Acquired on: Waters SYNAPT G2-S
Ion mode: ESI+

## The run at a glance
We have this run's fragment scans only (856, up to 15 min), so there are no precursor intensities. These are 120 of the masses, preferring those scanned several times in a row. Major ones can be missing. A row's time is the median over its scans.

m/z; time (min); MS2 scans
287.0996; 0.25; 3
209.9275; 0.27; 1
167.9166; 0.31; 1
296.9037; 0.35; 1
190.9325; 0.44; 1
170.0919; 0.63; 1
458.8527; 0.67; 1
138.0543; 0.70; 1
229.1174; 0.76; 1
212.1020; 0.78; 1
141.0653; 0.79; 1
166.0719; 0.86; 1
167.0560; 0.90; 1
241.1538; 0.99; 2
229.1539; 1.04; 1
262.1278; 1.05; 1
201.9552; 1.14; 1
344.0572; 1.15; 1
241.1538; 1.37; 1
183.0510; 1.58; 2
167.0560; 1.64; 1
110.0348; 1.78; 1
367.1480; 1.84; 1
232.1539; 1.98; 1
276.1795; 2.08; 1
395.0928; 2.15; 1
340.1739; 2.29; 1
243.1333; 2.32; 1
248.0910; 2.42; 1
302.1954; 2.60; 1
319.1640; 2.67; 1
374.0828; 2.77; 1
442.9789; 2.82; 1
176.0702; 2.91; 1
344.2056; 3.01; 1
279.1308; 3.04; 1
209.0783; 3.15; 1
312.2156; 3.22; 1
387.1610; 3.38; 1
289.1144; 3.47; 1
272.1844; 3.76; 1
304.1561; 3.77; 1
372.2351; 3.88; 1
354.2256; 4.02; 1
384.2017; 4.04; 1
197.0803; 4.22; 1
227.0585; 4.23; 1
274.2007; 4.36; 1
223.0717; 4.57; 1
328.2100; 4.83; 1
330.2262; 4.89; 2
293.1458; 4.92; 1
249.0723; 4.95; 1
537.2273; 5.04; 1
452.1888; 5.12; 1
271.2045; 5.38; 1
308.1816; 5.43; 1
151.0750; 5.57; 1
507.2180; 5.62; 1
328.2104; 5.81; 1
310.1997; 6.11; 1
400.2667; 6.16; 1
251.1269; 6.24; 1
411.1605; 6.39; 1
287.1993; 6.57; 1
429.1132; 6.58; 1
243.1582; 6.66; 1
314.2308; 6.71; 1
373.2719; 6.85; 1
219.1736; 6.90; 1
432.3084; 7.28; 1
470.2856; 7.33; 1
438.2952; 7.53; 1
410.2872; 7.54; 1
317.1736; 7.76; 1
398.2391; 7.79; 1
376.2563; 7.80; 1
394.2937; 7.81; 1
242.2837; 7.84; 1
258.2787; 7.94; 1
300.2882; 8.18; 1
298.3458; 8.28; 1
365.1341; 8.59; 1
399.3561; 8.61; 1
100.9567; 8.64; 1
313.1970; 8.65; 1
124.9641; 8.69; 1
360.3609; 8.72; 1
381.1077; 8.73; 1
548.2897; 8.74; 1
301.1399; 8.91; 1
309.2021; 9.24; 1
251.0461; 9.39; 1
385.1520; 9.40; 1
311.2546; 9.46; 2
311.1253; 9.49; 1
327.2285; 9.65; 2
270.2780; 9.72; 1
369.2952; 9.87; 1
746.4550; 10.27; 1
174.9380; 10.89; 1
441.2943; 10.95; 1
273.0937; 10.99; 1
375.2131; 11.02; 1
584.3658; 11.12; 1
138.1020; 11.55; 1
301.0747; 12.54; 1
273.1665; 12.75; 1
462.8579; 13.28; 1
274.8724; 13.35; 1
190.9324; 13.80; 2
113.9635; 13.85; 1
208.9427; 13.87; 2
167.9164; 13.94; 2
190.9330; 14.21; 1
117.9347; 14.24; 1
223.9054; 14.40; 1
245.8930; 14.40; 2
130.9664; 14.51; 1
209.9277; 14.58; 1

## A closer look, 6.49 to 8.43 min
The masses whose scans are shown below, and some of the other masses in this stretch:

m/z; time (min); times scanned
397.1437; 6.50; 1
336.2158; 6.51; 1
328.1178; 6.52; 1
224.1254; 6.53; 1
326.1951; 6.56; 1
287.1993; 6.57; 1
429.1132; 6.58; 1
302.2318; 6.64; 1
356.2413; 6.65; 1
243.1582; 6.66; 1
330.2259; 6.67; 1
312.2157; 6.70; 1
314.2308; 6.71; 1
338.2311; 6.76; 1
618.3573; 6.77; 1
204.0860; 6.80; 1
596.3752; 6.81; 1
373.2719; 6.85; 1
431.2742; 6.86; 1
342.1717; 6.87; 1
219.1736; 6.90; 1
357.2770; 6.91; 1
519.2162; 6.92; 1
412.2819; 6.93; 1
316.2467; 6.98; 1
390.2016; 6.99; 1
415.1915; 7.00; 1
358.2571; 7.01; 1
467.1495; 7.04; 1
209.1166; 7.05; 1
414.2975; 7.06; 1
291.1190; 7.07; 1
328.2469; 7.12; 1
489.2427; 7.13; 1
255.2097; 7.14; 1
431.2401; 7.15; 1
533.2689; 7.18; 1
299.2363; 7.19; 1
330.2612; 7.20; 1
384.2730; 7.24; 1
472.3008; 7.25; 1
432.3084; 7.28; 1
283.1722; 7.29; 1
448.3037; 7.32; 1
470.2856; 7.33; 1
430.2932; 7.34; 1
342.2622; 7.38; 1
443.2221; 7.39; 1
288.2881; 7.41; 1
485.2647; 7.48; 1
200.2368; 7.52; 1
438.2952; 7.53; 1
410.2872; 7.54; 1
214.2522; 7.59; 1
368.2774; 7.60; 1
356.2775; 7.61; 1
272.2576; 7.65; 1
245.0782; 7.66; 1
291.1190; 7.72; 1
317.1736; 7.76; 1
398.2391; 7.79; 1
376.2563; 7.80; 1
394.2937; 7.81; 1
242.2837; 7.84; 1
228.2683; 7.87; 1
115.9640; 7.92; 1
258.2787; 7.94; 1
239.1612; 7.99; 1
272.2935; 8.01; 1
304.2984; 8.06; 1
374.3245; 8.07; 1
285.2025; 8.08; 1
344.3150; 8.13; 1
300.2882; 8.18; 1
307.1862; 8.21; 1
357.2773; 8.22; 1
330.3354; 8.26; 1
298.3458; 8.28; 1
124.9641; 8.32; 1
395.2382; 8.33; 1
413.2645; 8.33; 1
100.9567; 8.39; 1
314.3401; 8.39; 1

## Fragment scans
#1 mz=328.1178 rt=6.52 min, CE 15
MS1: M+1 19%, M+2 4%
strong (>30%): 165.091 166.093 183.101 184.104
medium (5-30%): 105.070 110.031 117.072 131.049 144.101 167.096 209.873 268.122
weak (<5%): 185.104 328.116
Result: Best ion formula, uncertain: C18H18NO5+. Another ion of the same compound would help confirm this. Some main peaks are unassigned, so the spectrum may be mixed.

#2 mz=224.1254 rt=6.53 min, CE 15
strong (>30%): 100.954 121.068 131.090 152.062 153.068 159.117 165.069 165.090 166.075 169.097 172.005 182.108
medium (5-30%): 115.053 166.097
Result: No formula scored well. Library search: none. The spectrum may be mixed.

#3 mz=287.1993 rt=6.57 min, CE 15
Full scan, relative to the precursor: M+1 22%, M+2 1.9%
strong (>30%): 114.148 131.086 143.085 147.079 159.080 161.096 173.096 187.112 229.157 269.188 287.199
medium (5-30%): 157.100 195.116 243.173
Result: The ion is C19H27O2+. (p = 0.98).
Chance of each structure for C19H26O2 [M+H]+: Methyldienolone, CC1(O)CCC2C3CCC4=CC(=O)CCC4=C3CCC21C: 0.19 | CC1CC2=CC(=O)CCC2=C2CCC3(C)C(O)CCC3C21: 0.08 | CC12CCC3C(C(=O)CC4CCCCC43C)C1=CC(=O)C2: 0.04 | 6-Dehydrotestosterone, CC12CCC(=O)C=C1C=CC1C2CCC2(C)C(O)CCC12: 0.04 | CC(=O)C1(C)CCC2C(C=CC3=CC(=O)CCC32C)C1C: 0.04 | something else: 0.61
Peak formulas, by exact mass: 287.199: C19H27O2+ (precursor) | 243.173: C17H23O+ (loss of C2H4O) | 229.157: C16H21O+ (loss of C3H6O) | 187.112: C13H15O+ | 173.096: C12H13O+ | 161.096: C11H13O+ | 159.080: C11H11O+ | 143.085: C11H11+ | 131.086: C10H11+

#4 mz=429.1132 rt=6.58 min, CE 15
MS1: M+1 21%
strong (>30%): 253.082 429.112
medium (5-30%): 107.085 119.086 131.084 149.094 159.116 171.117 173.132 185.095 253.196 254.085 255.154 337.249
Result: Best ion formula, uncertain: C20H22NaO9+. A better scan would help confirm this. (p = 0.79).
Peak formulas, by exact mass: 429.112: C20H22NaO9+ (precursor) | 253.082: C14H14NaO3+ | 173.132: C13H17+ | 171.117: C13H15+ | 159.116: C12H15+ | 149.094: C8H14NaO+ | 119.086: C9H11+ | 107.085: C8H11+

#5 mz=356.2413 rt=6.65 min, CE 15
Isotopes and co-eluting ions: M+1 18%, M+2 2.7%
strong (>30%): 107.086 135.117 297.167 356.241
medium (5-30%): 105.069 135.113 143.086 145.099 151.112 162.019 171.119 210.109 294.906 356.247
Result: Best ion formula, uncertain: C19H34NO5+. A better scan would help confirm this. (p = 0.87).
Peak formulas, by exact mass: 356.247: C19H34NO5+ (precursor) | 356.241: C19H34NO5+ (precursor) | 151.112: C10H15O+ | 143.086: C11H11+ | 135.117: C10H15+ | 107.086: C8H11+ | 105.069: C8H9+

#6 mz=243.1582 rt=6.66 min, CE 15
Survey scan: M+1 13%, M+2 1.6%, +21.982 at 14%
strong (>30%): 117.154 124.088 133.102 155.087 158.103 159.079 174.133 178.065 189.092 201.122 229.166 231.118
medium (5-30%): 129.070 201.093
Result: Best ion formula, uncertain: C13H23O4+. May be an in-source fragment. Some main peaks are unassigned, so the spectrum may be mixed.

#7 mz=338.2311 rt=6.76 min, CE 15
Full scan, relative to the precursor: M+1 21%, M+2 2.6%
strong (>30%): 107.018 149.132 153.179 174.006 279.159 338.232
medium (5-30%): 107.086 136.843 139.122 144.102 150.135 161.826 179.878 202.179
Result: Best ion formula, uncertain: C19H32NO4+. A better scan would help confirm this.

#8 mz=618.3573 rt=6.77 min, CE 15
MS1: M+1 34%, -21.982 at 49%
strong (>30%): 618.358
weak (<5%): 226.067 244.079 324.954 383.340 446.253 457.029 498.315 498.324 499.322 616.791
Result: [M+Na]+ of C32H53NO9; a weak lead is CC(=O)NC1C(OC2CCC3(C)C(C2)CC(O)C2C3CCC3(C)C(C(C)CCC(=O)O)CCC23)OC(CO)C(O)C1O or something close to it. (p = 0.51). Class: Steroids and steroid derivatives.
Chance of each structure for C32H53NO9 [M+Na]+: CC(=O)NC1C(OC2CCC3(C)C(C2)CC(O)C2C3CCC3(C)C(C(C)CCC(=O)O)CCC23)OC(CO)C(O)C1O: 0.11 | CC(=O)NC1C(OC2CC3C4CCC(C(C)CCC(=O)O)C4(C)CCC3C3(C)CCC(O)CC23)OC(CO)C(O)C1O: 0.11 | CC(=O)NC1C(OC2CCC3(C)C(CCC4C3CC(O)C3(C)C(C(C)CCC(=O)O)CCC43)C2)OC(CO)C(O)C1O: 0.09 | CC(=O)NC1C(OC2CC3CC(O)CCC3(C)C3CCC4(C)C(C(C)CCC(=O)O)CCC4C23)OC(CO)C(O)C1O: 0.06 | CC(=O)NC1C(OC2CCC3(C)C(C2)C(O)CC2C4CCC(C(C)CCC(=O)O)C4(C)CCC23)OC(CO)C(O)C1O: 0.05 | something else: 0.58
Peak formulas, by exact mass: 618.358: C32H53NNaO9+ (precursor) | 499.322: C25H48NaO8+ | 244.079: C8H15NNaO6+ | 226.067: C8H13NNaO5+

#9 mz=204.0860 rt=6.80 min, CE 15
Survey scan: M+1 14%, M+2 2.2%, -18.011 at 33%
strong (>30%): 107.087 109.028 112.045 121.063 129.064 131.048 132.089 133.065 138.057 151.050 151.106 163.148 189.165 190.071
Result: The ion is C8H14NO5+. A better scan would help confirm this. Some main peaks are unassigned, so the spectrum may be mixed.

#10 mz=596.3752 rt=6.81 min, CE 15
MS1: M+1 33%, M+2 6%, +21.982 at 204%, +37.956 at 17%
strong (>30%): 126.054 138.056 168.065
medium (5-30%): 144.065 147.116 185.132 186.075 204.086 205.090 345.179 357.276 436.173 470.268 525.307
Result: Comes out with scan 8, and the two masses fit one molecule, C32H53NO9, as [M+Na]+ there and [M+H]+ here. Without that clue: [M+H]+ of C32H53NO9; a weak lead is CC(=O)NC1C(OC2CC3C4CCC(C(C)CCC(=O)O)C4(C)CCC3C3(C)CCC(O)CC23)OC(CO)C(O)C1O or something close to it. (p = 0.51). Class: Steroids and steroid derivatives. A better scan would help confirm this.
Chance of each structure for C32H53NO9 [M+H]+: CC(=O)NC1C(OC2CC3C4CCC(C(C)CCC(=O)O)C4(C)CCC3C3(C)CCC(O)CC23)OC(CO)C(O)C1O: 0.10 | CC(=O)NC1C(OC2CCC3(C)C(C2)CC(O)C2C3CCC3(C)C(C(C)CCC(=O)O)CCC23)OC(CO)C(O)C1O: 0.07 | CC(=O)NC1C(OC2CC3CC(O)CCC3(C)C3CCC4(C)C(C(C)CCC(=O)O)CCC4C23)OC(CO)C(O)C1O: 0.05 | CC(=O)NC1C(OC2CCC3(C)C(CCC4C3CC(O)C3(C)C(C(C)CCC(=O)O)CCC43)C2)OC(CO)C(O)C1O: 0.05 | CC(=O)NC1C(OC2CCC3(C)C(C2)C(O)CC2C4CCC(C(C)CCC(=O)O)C4(C)CCC23)OC(CO)C(O)C1O: 0.03 | something else: 0.70
Peak formulas, by exact mass: 525.307: C28H45O9+ (loss of C4H9N) | 204.086: C8H14NO5+ | 186.075: C8H12NO4+ | 185.132: C14H17+ | 168.065: C8H10NO3+ | 147.116: C11H15+ | 144.065: C6H10NO3+ | 138.056: C7H8NO2+ | 126.054: C6H8NO2+

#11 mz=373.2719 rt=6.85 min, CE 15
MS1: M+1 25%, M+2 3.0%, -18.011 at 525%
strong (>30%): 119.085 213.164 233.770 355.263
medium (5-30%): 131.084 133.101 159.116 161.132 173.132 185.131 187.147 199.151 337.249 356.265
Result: Best ion formula, uncertain: C24H37O3+. (p = 0.89). Class: Steroids and steroid derivatives.
Peak formulas, by exact mass: 355.263: C24H35O2+ (loss of H2O) | 213.164: C16H21+ | 187.147: C14H19+ | 185.131: C14H17+ | 173.132: C13H17+ | 161.132: C12H17+ | 159.116: C12H15+ | 133.101: C10H13+ | 119.085: C9H11+

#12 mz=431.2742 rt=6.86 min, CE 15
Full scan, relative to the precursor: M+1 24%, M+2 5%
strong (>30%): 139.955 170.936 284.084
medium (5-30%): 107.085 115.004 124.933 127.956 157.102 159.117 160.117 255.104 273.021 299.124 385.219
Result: By mass alone: 159.117 C12H15+, 157.102 C12H13+, 115.004 C4H3O4+. No formula scored well. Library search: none.

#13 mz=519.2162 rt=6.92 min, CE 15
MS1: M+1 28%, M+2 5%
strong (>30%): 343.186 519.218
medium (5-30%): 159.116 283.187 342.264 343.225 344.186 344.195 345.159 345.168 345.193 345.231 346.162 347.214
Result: C25H36NaO10+; most likely C25H36O10 as [M+Na]+. No structure assigned. A better scan would help confirm this. (p = 0.86).
Peak formulas, by exact mass: 519.218: C25H36NaO10+ (precursor) | 345.193: C17H29O7+ | 343.186: C19H28NaO4+ | 283.187: C14H28NaO4+ | 159.116: C12H15+

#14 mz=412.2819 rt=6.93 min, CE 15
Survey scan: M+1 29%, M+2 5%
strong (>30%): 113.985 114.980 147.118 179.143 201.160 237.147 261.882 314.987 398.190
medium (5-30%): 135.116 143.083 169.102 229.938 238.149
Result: Best ion formula, uncertain: C26H38NO3+. A better scan would help confirm this. Some main peaks are unassigned, so the spectrum may be mixed.

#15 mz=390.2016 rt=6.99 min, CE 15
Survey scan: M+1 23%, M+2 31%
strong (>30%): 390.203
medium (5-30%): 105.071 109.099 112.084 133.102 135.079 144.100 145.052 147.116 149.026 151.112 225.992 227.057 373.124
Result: By mass alone: 133.102 C10H13+, 105.071 C8H9+. No formula scored well. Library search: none.

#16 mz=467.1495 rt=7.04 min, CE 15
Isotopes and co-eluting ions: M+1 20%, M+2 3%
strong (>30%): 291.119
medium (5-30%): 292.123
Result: Best ion formula, uncertain: C20H28NaO11+. (p = 0.63).
Peak formulas, by exact mass: 291.119: C14H20NaO5+

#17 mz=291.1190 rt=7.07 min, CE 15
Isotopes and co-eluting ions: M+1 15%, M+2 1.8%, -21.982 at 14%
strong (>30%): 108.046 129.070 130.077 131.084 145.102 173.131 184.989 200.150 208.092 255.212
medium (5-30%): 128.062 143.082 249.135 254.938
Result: Best ion formula, uncertain: C14H20NaO5+. May be an in-source fragment. Some main peaks are unassigned, so the spectrum may be mixed.

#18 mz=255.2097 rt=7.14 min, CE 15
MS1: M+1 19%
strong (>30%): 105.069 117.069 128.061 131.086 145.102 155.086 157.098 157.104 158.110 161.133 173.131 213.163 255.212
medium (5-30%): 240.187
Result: The ion is C19H27+. Another ion of the same compound would help confirm this. (p = 0.93).
Peak formulas, by exact mass: 255.212: C19H27+ (precursor) | 213.163: C16H21+ (loss of C3H6) | 161.133: C12H17+ (loss of C7H10) | 155.086: C12H11+ | 145.102: C11H13+ | 131.086: C10H11+ | 117.069: C9H9+ | 105.069: C8H9+

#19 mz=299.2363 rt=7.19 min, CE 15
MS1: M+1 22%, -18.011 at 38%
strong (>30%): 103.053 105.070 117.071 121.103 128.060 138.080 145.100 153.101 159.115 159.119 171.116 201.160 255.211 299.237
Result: By mass alone: 117.071 C9H9+. No formula scored well. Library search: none.

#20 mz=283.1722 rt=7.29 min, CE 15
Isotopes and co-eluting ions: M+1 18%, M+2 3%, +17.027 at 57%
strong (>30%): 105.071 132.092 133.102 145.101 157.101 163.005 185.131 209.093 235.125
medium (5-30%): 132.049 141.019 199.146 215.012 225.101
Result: By mass alone: 133.102 C10H13+, 105.071 C8H9+. No formula scored well. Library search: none.

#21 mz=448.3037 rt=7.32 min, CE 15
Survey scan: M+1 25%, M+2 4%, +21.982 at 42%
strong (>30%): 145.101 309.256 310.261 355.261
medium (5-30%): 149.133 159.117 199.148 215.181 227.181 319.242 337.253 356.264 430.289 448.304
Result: The ion is C26H42NO5+. (p = 1.00). Class: Steroids and steroid derivatives.
Peak formulas, by exact mass: 448.304: C26H42NO5+ (precursor) | 355.261: C24H35O2+ (loss of C2H7NO3) | 337.253: C24H33O+ | 319.242: C24H31+ | 309.256: C23H33+ | 227.181: C17H23+ | 215.181: C16H23+ | 199.148: C15H19+ | 159.117: C12H15+ | 149.133: C11H17+ | 145.101: C11H13+

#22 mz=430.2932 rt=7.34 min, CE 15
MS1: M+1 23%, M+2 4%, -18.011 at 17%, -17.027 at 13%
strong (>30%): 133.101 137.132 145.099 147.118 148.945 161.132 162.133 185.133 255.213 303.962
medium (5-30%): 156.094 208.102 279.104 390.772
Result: Best ion formula, uncertain: C26H40NO4+. A better scan would help confirm this. Some main peaks are unassigned, so the spectrum may be mixed.

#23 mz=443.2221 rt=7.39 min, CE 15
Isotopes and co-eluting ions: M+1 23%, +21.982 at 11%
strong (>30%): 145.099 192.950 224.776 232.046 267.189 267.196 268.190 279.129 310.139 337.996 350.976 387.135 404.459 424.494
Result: Best ion formula, uncertain: C20H36NaO9+. A better scan would help confirm this. Some main peaks are unassigned, so the spectrum may be mixed.

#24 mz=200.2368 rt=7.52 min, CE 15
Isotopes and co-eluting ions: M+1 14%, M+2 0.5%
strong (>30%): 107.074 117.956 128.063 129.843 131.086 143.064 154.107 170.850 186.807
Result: Best ion formula, uncertain: C13H30N+. Some main peaks are unassigned, so the spectrum may be mixed.

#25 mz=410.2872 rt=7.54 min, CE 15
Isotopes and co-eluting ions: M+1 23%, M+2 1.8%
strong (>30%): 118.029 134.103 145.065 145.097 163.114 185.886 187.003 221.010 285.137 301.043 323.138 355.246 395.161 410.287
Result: Best ion formula, uncertain: C23H40NO5+. A better scan would help confirm this. Some main peaks are unassigned, so the spectrum may be mixed.

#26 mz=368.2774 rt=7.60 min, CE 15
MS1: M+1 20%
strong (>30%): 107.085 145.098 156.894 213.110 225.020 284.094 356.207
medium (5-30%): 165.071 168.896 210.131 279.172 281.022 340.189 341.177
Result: Best ion formula, uncertain: C21H38NO4+. A better scan would help confirm this. Some main peaks are unassigned, so the spectrum may be mixed.

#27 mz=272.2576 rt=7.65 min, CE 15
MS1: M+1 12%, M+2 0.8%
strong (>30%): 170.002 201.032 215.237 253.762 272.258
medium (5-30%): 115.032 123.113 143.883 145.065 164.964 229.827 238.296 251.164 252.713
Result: Best ion formula, uncertain: C16H34NO2+. A better scan would help confirm this. Some main peaks are unassigned, so the spectrum may be mixed.

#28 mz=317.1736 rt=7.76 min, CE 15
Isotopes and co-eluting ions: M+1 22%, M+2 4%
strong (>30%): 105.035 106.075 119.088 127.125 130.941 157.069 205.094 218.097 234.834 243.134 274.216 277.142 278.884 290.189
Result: Best ion formula, uncertain: C19H25O4+. A better scan would help confirm this. Some main peaks are unassigned, so the spectrum may be mixed.

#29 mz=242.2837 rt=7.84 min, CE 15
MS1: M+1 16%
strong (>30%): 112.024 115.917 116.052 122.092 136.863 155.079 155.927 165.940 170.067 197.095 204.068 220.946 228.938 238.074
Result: Best ion formula, uncertain: C16H36N+. Some main peaks are unassigned, so the spectrum may be mixed.

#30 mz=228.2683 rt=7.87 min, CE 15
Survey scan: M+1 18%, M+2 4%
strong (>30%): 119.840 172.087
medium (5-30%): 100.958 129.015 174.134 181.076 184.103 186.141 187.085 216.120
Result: Best ion formula, uncertain: C15H34N+. Some main peaks are unassigned, so the spectrum may be mixed.

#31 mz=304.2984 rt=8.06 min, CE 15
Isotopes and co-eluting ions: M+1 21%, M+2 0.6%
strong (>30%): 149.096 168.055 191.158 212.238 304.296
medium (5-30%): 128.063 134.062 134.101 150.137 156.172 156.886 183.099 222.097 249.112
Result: Best ion formula, uncertain: C21H38N+. A better scan would help confirm this. Some main peaks are unassigned, so the spectrum may be mixed.

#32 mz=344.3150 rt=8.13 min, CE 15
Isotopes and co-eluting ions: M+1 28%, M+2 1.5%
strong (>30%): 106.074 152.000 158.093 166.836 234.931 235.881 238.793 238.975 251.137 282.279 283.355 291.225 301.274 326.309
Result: The ion is C20H42NO3+. Some main peaks are unassigned, so the spectrum may be mixed.

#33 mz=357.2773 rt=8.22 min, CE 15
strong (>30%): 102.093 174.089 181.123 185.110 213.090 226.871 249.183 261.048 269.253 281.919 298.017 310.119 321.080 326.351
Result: The ion is C24H37O2+. A better scan would help confirm this. Some main peaks are unassigned, so the spectrum may be mixed. The spectrum may be mixed.

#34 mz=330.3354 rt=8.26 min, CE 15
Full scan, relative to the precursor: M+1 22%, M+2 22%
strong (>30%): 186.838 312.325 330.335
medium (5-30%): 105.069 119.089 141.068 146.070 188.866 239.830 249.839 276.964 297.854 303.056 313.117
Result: Best ion formula, uncertain: C20H44NO2+. A better scan would help confirm this.

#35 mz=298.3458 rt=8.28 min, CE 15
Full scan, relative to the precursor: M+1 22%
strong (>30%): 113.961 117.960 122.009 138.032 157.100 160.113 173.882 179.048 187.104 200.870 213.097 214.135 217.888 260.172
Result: Best ion formula, uncertain: C20H44N+. A better scan would help confirm this. Some main peaks are unassigned, so the spectrum may be mixed.

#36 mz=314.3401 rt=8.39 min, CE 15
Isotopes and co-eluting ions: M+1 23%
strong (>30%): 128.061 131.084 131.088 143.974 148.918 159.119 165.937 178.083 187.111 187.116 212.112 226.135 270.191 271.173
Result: No formula scored well. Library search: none.

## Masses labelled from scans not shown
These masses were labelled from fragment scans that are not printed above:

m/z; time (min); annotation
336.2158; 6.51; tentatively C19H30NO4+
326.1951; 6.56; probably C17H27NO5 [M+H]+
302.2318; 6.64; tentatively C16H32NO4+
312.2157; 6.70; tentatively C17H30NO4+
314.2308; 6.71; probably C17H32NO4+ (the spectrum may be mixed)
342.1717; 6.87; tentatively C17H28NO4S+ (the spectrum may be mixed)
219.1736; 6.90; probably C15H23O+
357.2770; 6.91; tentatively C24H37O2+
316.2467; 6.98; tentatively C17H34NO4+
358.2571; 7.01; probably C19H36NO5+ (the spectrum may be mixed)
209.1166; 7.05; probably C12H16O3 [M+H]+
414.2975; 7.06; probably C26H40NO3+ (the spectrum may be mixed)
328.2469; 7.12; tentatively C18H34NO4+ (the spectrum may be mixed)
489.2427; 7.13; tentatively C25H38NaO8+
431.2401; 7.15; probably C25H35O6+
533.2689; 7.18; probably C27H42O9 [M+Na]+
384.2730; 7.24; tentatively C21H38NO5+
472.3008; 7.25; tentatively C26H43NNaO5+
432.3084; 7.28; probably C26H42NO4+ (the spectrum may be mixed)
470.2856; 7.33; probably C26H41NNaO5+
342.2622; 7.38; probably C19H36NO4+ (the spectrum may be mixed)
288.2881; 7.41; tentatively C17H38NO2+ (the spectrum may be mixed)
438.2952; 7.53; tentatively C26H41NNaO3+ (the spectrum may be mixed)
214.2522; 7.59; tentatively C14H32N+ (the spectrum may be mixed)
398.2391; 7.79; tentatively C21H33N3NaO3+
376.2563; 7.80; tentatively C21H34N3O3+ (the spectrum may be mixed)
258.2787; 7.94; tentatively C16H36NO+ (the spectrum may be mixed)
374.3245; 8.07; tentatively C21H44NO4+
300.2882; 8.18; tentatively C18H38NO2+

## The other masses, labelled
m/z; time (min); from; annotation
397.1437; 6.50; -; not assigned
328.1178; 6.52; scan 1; tentatively C18H18NO5+ (the spectrum may be mixed)
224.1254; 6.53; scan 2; not assigned
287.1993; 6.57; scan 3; C19H27O2+
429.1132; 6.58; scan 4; tentatively C20H22NaO9+
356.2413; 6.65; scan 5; tentatively C19H34NO5+
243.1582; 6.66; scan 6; tentatively C13H23O4+ (the spectrum may be mixed)
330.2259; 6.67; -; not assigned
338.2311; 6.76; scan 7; tentatively C19H32NO4+
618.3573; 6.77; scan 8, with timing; tentatively CC(=O)NC1C(OC2CCC3(C)C(C2)CC(O)C2C3CCC3(C)C(C(C)CCC(=O)O)CCC23)OC(CO)C(O)C1O or an isomer, C32H53NO9 [M+Na]+, though it may just be [M+Na]+ of the molecule that gives 596.3752 (C32H53NO9)
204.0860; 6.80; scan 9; probably C8H14NO5+ (the spectrum may be mixed)
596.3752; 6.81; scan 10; tentatively CC(=O)NC1C(OC2CC3C4CCC(C(C)CCC(=O)O)C4(C)CCC3C3(C)CCC(O)CC23)OC(CO)C(O)C1O or an isomer, C32H53NO9 [M+H]+
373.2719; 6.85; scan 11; tentatively C24H37O3+
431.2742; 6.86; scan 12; not assigned
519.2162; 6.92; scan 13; probably C25H36O10 [M+Na]+
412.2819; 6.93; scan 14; tentatively C26H38NO3+ (the spectrum may be mixed)
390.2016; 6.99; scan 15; not assigned
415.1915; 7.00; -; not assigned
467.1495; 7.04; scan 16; tentatively C20H28NaO11+
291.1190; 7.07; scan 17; tentatively C14H20NaO5+ (the spectrum may be mixed)
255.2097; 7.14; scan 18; probably C19H27+
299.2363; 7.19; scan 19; not assigned
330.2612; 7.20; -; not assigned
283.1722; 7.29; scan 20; not assigned
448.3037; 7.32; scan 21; C26H42NO5+
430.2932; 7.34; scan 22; tentatively C26H40NO4+ (the spectrum may be mixed)
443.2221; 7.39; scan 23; tentatively C20H36NaO9+ (the spectrum may be mixed)
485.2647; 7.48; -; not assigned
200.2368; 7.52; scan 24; tentatively C13H30N+ (the spectrum may be mixed)
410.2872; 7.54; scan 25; tentatively C23H40NO5+ (the spectrum may be mixed)
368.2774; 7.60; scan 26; tentatively C21H38NO4+ (the spectrum may be mixed)
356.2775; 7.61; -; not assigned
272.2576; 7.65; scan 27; tentatively C16H34NO2+ (the spectrum may be mixed)
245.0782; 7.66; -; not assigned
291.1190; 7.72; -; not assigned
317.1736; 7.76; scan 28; tentatively C19H25O4+ (the spectrum may be mixed)
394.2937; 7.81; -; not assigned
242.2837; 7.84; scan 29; tentatively C16H36N+ (the spectrum may be mixed)
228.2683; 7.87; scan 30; tentatively C15H34N+ (the spectrum may be mixed)
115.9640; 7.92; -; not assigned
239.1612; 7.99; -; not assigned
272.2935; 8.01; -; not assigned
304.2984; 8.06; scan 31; tentatively C21H38N+ (the spectrum may be mixed)
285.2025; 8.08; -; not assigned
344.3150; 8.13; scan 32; probably C20H42NO3+ (the spectrum may be mixed)
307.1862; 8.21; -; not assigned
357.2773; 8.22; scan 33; probably C24H37O2+ (the spectrum may be mixed)
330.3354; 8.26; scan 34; tentatively C20H44NO2+
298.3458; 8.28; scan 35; tentatively C20H44N+ (the spectrum may be mixed)
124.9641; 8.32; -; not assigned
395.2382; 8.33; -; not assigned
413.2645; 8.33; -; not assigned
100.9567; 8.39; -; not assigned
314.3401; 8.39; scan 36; not assigned